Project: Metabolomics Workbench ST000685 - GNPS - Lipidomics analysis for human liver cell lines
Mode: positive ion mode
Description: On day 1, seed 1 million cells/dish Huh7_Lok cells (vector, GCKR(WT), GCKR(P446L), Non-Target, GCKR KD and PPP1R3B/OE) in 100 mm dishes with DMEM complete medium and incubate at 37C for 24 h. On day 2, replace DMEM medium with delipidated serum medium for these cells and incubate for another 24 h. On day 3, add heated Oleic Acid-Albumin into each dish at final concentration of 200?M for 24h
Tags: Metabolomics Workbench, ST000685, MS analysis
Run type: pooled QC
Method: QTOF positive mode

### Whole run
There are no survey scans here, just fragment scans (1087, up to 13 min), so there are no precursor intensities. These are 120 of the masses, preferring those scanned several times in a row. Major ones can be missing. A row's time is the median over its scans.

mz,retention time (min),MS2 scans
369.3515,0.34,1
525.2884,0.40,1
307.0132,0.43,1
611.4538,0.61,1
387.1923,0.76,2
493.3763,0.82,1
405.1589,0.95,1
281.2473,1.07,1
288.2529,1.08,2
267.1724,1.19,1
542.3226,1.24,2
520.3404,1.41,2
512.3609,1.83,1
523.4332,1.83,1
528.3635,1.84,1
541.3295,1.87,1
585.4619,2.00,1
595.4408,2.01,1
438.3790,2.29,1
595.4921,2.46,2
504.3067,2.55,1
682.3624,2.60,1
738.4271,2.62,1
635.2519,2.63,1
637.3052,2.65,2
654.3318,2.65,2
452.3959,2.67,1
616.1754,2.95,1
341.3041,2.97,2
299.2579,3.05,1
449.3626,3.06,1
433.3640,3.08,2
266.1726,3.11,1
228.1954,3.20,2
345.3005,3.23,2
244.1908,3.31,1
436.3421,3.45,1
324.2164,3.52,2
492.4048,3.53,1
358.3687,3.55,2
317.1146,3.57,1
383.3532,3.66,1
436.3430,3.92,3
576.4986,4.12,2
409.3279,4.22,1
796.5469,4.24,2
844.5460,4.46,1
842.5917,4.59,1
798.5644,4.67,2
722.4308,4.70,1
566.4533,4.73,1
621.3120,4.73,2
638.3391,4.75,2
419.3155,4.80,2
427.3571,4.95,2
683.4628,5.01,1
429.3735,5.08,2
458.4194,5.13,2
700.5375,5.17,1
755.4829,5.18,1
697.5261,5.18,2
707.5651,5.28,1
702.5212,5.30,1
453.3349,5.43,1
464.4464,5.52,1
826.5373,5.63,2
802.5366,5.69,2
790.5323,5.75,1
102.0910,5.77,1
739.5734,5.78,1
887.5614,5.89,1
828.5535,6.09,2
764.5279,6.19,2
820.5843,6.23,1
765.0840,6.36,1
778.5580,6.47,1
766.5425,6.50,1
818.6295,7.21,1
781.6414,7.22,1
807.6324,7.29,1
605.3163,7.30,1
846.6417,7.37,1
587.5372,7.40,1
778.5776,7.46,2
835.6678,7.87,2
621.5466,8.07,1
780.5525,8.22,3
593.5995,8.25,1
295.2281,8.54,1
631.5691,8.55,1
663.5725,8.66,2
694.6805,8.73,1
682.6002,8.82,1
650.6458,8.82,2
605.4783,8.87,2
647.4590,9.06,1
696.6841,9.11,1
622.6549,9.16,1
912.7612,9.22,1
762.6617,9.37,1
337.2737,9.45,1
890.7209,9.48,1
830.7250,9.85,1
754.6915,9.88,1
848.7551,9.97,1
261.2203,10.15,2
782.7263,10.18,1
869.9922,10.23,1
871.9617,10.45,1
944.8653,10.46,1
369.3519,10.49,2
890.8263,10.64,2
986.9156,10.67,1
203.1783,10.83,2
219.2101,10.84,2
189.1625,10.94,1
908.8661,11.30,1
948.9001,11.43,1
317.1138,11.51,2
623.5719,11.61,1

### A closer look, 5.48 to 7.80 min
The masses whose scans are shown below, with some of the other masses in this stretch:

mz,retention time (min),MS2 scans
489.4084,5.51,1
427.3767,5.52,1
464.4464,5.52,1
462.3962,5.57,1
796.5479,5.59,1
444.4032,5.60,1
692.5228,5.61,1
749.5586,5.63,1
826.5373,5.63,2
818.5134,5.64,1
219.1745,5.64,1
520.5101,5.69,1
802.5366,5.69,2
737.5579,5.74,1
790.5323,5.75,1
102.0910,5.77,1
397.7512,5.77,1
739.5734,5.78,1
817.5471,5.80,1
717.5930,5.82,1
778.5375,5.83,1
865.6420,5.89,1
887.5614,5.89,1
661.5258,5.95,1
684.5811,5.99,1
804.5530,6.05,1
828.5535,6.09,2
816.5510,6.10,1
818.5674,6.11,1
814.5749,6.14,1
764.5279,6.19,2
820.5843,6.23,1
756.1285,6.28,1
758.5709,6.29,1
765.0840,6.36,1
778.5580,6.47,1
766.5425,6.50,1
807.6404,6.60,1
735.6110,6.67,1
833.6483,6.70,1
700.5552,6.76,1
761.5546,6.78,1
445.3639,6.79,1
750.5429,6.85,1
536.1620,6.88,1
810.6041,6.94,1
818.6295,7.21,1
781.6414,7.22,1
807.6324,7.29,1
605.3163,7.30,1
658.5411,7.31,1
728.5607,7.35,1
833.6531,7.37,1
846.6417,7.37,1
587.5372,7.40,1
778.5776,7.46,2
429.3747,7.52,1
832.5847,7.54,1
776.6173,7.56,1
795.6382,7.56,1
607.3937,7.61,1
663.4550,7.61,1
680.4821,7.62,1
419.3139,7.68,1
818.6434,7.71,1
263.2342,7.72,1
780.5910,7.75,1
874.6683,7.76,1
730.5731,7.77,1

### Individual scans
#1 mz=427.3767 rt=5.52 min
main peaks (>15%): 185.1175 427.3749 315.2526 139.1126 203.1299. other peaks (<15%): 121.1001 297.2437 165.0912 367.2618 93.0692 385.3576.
C26H51O4+; most likely C26H50O4 as [M+H]+. No structure assigned.
Peak formulas, by exact mass: 93.0692 C7H9+; 121.1001 C9H13+; 165.0912 C10H13O2+; 185.1175 C10H17O3+; 297.2437 C18H33O3+ (C8H18O lost); 315.2526 C18H35O4+ (C8H16 lost); 427.3749 C26H51O4+ precursor

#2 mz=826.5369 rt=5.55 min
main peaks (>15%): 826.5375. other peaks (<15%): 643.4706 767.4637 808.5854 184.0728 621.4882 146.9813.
C46H78NNaO8P+; most likely C46H78NO8P as [M+Na]+. No structure assigned. Likely class: Glycerophospholipids.
Peak formulas, by exact mass: 146.9813 C2H5NaO4P+; 621.4882 C41H65O4+; 767.4637 C43H69NaO8P+ (C3H9N lost); 826.5375 C46H78NNaO8P+ precursor

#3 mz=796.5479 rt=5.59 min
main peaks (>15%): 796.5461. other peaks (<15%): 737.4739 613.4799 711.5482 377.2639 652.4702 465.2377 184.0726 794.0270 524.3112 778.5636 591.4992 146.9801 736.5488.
[M+Na]+ of PC 34:2;O, C42H80NO9P.
Peak formulas, by exact mass: 377.2639 C21H38NaO4+; 465.2377 C23H39NaO6P+; 524.3112 C26H48NNaO6P+; 737.4739 C39H71NaO9P+ (C3H9N lost); 796.5461 C42H80NNaO9P+ precursor

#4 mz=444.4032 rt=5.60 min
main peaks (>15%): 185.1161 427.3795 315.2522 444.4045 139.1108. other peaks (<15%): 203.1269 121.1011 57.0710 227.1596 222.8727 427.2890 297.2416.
C26H54NO4+; most likely C26H50O4 as [M+NH4]+. No structure assigned.
Peak formulas, by exact mass: 121.1011 C9H13+; 139.1108 C9H15O+; 185.1161 C10H17O3+; 203.1269 C10H19O4+; 315.2522 C18H35O4+ (C8H19N lost); 427.3795 C26H51O4+ (NH3 lost); 444.4045 C26H54NO4+ precursor

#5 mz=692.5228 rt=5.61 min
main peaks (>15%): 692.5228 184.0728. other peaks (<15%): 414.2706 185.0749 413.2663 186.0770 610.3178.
Fragments are those of a phosphatidylcholine. Mass fits PC 29:0, C37H74NO8P, as [M+H]+.
Peak formulas, by exact mass: 184.0728 C5H15NO4P+; 413.2663 C19H42O7P+; 692.5228 C37H75NO8P+ precursor

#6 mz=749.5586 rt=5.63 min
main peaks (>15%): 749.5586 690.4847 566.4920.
C41H79N2NaO6P+; most likely C41H79N2O6P as [M+Na]+. No structure assigned.
Peak formulas, by exact mass: 690.4847 C38H70NNaO6P+ (C3H9N lost); 749.5586 C41H79N2NaO6P+ precursor

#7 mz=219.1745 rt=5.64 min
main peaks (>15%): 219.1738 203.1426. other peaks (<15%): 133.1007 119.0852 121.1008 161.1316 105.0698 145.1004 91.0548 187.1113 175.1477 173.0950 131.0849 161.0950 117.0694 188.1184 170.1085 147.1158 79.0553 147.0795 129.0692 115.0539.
Composition C15H23O+; not identified further.
Peak formulas, by exact mass: 91.0548 C7H7+ (C8H16O lost); 105.0698 C8H9+ (C7H14O lost); 115.0539 C9H7+; 117.0694 C9H9+ (C6H14O lost); 119.0852 C9H11+ (C6H12O lost); 121.1008 C9H13+ (C6H10O lost); 131.0849 C10H11+ (C5H12O lost); 133.1007 C10H13+ (C5H10O lost); 145.1004 C11H13+ (C4H10O lost); 147.0795 C10H11O+ (C5H12 lost); 147.1158 C11H15+ (C4H8O lost); 161.0950 C11H13O+ (C4H10 lost); 161.1316 C12H17+ (C3H6O lost); 175.1477 C13H19+ (C2H4O lost); 203.1426 C14H19O+ (CH4 lost); 219.1738 C15H23O+ precursor

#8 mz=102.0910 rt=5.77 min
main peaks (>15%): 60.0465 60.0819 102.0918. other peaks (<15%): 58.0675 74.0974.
Tentative composition C5H12NO+.

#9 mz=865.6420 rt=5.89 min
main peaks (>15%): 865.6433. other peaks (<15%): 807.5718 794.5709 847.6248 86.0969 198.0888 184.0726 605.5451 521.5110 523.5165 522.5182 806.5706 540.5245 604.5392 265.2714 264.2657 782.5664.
Losses from the precursor: H2O to 847.6248. Fragments with one fitting formula: 86.0969 C5H12N+.

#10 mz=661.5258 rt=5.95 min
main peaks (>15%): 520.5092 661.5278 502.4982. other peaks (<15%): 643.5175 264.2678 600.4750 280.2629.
Probably PE-Cer 34:1;O2, C36H73N2O6P, as [M+H]+.
Peak formulas, by exact mass: 264.2678 C18H34N+; 280.2629 C18H34NO+; 502.4982 C34H64NO+; 520.5092 C34H66NO2+ (C2H8NO4P lost); 600.4750 C34H67NO5P+ (C2H7NO lost); 643.5175 C36H72N2O5P+ (H2O lost); 661.5278 C36H74N2O6P+ precursor

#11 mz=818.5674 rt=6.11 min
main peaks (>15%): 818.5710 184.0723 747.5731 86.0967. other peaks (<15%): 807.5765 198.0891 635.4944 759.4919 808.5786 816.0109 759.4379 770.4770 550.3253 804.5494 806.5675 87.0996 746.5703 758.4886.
Tentative composition C47H81NO8P+.
Peak formulas, by exact mass: 86.0967 C5H12N+; 184.0723 C5H15NO4P+; 198.0891 C6H17NO4P+; 550.3253 C30H49NO6P+; 759.4919 C44H72O8P+ (C3H9N lost); 804.5494 C46H79NO8P+ (CH2 lost); 818.5710 C47H81NO8P+ precursor

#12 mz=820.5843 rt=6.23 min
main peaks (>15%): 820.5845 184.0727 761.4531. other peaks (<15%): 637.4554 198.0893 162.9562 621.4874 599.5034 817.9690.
Tentative composition C47H83NO8P+.
Peak formulas, by exact mass: 184.0727 C5H15NO4P+; 198.0893 C6H17NO4P+; 599.5034 C39H67O4+; 637.4554 C37H66O6P+ (C10H17NO2 lost); 820.5845 C47H83NO8P+ precursor

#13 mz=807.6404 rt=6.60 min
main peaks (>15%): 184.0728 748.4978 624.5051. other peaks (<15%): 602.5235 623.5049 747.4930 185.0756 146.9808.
Tentatively the lipid SM 42:5;O2 (C47H87N2O6P, [M+H]+).
Peak formulas, by exact mass: 184.0728 C5H15NO4P+; 602.5235 C35H73NO4P+

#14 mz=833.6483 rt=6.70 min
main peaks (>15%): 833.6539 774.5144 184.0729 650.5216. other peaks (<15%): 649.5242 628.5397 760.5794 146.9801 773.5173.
Tentative composition C49H90N2O6P+.

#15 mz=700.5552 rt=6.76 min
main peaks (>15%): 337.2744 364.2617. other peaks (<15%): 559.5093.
Formula candidates: C43H74NO6+, score 0.14.

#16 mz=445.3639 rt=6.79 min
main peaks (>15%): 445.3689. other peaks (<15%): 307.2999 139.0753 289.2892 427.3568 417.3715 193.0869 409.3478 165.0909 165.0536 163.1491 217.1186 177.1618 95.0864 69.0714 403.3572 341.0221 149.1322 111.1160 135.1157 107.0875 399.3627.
Formula candidates: C24H49N2O5+, score 0.74. The first would be C24H48N2O5 as [M+H]+. Under C24H49N2O5+: fragment formulas: 307.2999 C21H39O+, 289.2892 C21H37+, 217.1186 C9H17N2O4+, 165.0909 C10H13O2+, 165.0536 C9H9O3+, 149.1322 C11H17+, 139.0753 C8H11O2+, 135.1157 C10H15+, 111.1160 C8H15+.

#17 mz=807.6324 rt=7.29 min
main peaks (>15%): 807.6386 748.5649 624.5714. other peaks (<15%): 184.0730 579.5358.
Composition C45H89N2NaO6P+; not identified further.

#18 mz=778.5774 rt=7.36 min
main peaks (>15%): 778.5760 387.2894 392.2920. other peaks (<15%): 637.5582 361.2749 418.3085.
Tentatively the lipid PE O-40:6 (C45H80NO7P, [M+H]+).
Peak formulas, by exact mass: 387.2894 C25H39O3+; 637.5582 C43H73O3+ (C2H8NO4P lost); 778.5760 C45H81NO7P+ precursor

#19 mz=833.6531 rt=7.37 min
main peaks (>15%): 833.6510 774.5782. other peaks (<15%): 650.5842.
[M+Na]+ of SM 42:3;O2, C47H91N2O6P.
Peak formulas, by exact mass: 774.5782 C44H82NNaO6P+ (C3H9N lost); 833.6510 C47H91N2NaO6P+ precursor

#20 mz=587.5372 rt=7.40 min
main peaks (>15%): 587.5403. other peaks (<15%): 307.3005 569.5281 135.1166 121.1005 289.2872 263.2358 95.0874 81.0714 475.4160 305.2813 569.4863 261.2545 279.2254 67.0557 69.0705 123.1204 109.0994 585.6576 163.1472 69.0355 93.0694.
Formula candidates: C39H71O3+, score 0.56. The first would be C39H70O3 as [M+H]+. Under C39H71O3+: peaks explained: 569.5281 C39H69O2+, 475.4160 C31H55O3+, 307.3005 C21H39O+, 305.2813 C21H37O+, 289.2872 C21H37+, 263.2358 C18H31O+, 163.1472 C12H19+, 135.1166 C10H15+, 121.1005 C9H13+, 93.0694 C7H9+, 69.0705 C5H9+.

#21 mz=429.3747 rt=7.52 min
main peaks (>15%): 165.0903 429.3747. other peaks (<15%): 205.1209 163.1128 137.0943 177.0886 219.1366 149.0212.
Composition C29H49O2+; not identified further. A better scan would help confirm this.
Peak formulas, by exact mass: 165.0903 C10H13O2+; 205.1209 C13H17O2+; 219.1366 C14H19O2+; 429.3747 C29H49O2+ precursor

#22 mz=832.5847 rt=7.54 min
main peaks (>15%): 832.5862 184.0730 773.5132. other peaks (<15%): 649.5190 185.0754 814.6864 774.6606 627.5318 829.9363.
Tentative composition C46H84NNaO8P+. Likely class: Glycerophospholipids.

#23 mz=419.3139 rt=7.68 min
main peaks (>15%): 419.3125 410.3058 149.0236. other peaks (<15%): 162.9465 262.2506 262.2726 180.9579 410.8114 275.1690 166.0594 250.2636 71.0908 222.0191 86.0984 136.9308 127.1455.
Tentative composition C26H43O4+. This spectrum alone may not be enough to confirm it.

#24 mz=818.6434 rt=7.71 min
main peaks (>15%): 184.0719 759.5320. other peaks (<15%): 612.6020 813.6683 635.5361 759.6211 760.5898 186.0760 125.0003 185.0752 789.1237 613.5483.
Tentative composition C47H90NNaO6P+. Another ion of the same compound would help confirm this.

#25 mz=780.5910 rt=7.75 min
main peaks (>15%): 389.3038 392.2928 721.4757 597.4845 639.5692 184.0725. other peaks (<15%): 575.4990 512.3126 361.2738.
Composition C45H83NO7P+; not identified further. Likely class: Glycerophospholipids.
Peak formulas, by exact mass: 184.0725 C5H15NO4P+; 361.2738 C23H37O3+; 389.3038 C25H41O3+; 512.3126 C27H47NO6P+; 575.4990 C37H67O4+; 639.5692 C43H75O3+ (C2H8NO4P lost)

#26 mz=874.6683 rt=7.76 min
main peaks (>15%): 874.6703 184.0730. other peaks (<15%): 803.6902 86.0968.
[M+H]+ of PC O-44:7, C52H92NO7P (rule-based lipid annotation).
Peak formulas, by exact mass: 86.0968 C5H12N+; 184.0730 C5H15NO4P+; 874.6703 C52H93NO7P+ precursor

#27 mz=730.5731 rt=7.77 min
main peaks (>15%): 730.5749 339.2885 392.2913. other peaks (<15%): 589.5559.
Tentatively the lipid PE O-36:2 (C41H80NO7P, [M+H]+).
Peak formulas, by exact mass: 339.2885 C21H39O3+; 589.5559 C39H73O3+ (C2H8NO4P lost); 730.5749 C41H81NO7P+ precursor

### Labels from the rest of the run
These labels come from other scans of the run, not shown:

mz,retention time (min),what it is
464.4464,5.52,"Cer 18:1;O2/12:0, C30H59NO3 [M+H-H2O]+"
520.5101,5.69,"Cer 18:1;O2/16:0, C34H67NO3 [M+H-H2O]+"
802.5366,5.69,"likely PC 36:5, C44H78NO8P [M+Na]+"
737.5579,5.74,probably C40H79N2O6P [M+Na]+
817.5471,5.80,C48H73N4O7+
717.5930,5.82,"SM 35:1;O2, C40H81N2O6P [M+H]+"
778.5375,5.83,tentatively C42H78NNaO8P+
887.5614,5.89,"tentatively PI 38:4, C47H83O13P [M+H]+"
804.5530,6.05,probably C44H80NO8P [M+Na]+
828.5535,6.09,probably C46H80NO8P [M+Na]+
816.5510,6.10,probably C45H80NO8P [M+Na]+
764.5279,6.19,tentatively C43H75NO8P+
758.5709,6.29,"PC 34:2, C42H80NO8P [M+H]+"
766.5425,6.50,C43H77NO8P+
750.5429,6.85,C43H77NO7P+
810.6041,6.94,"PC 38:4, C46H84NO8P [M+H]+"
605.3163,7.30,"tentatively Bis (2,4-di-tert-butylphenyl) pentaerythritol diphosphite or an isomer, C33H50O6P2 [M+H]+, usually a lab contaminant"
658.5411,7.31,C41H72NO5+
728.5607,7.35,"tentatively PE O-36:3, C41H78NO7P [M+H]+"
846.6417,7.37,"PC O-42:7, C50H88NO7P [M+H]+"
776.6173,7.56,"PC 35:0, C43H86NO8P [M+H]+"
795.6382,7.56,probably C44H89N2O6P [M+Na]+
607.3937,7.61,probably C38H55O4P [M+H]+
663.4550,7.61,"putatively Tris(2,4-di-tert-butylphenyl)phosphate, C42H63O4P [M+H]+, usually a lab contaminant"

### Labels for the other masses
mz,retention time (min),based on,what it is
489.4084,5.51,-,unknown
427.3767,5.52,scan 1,probably C26H50O4 [M+H]+
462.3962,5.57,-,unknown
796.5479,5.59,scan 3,"PC 34:2;O, C42H80NO9P [M+Na]+"
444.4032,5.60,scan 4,probably C26H50O4 [M+NH4]+
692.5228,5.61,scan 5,"PC 29:0, C37H74NO8P [M+H]+"
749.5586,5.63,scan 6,probably C41H79N2O6P [M+Na]+
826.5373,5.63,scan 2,probably C46H78NO8P [M+Na]+
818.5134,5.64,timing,probably [M+K]+ of the molecule that gives 802.5366 (likely PC 36:5)
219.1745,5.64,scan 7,C15H23O+
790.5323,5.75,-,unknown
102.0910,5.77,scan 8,tentatively C5H12NO+
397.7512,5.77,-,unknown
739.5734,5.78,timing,probably [M+Na]+ of the molecule that gives 717.5930 (SM 35:1;O2)
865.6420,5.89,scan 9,unknown
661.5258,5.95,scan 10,"likely PE-Cer 34:1;O2, C36H73N2O6P [M+H]+"
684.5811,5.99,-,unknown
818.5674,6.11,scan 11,tentatively C47H81NO8P+
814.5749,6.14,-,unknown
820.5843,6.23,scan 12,tentatively C47H83NO8P+
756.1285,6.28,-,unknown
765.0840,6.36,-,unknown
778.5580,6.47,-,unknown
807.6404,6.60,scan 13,"tentatively SM 42:5;O2, C47H87N2O6P [M+H]+"
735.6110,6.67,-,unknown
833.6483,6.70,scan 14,tentatively C49H90N2O6P+
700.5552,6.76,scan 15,unknown
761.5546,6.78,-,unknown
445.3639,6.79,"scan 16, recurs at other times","unknown (perhaps background, or a peak's tail)"
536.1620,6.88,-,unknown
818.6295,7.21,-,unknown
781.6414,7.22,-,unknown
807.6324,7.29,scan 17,probably C45H89N2NaO6P+
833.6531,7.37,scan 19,"SM 42:3;O2, C47H91N2O6P [M+Na]+"
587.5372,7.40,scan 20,unknown
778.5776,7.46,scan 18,"tentatively PE O-40:6, C45H80NO7P [M+H]+"
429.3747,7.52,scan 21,probably C29H49O2+
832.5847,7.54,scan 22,tentatively C46H84NNaO8P+
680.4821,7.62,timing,"probably [M+NH4]+ of the molecule that gives 663.4550 (putatively Tris(2,4-di-tert-butylphenyl)phosphate), usually a lab contaminant"
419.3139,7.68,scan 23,tentatively C26H43O4+
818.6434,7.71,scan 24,tentatively C47H90NNaO6P+
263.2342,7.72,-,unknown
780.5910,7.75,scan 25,C45H83NO7P+
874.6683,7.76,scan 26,"PC O-44:7, C52H92NO7P [M+H]+"
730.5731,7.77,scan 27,"tentatively PE O-36:2, C41H80NO7P [M+H]+"

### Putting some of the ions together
- At 5.69 min, 2 masses probably come from one molecule, likely PC 36:5 (C44H78NO8P): 802.5366 [M+Na]+ and 818.5134 [M+K]+.
- At 5.82 min, 2 masses probably come from one molecule, SM 35:1;O2 (C40H81N2O6P): 717.5930 [M+H]+ and 739.5734 [M+Na]+.
- At 7.61 min, 2 masses probably come from one molecule, putatively Tris(2,4-di-tert-butylphenyl)phosphate (C42H63O4P), usually a lab contaminant: 663.4550 [M+H]+ and 680.4821 [M+NH4]+.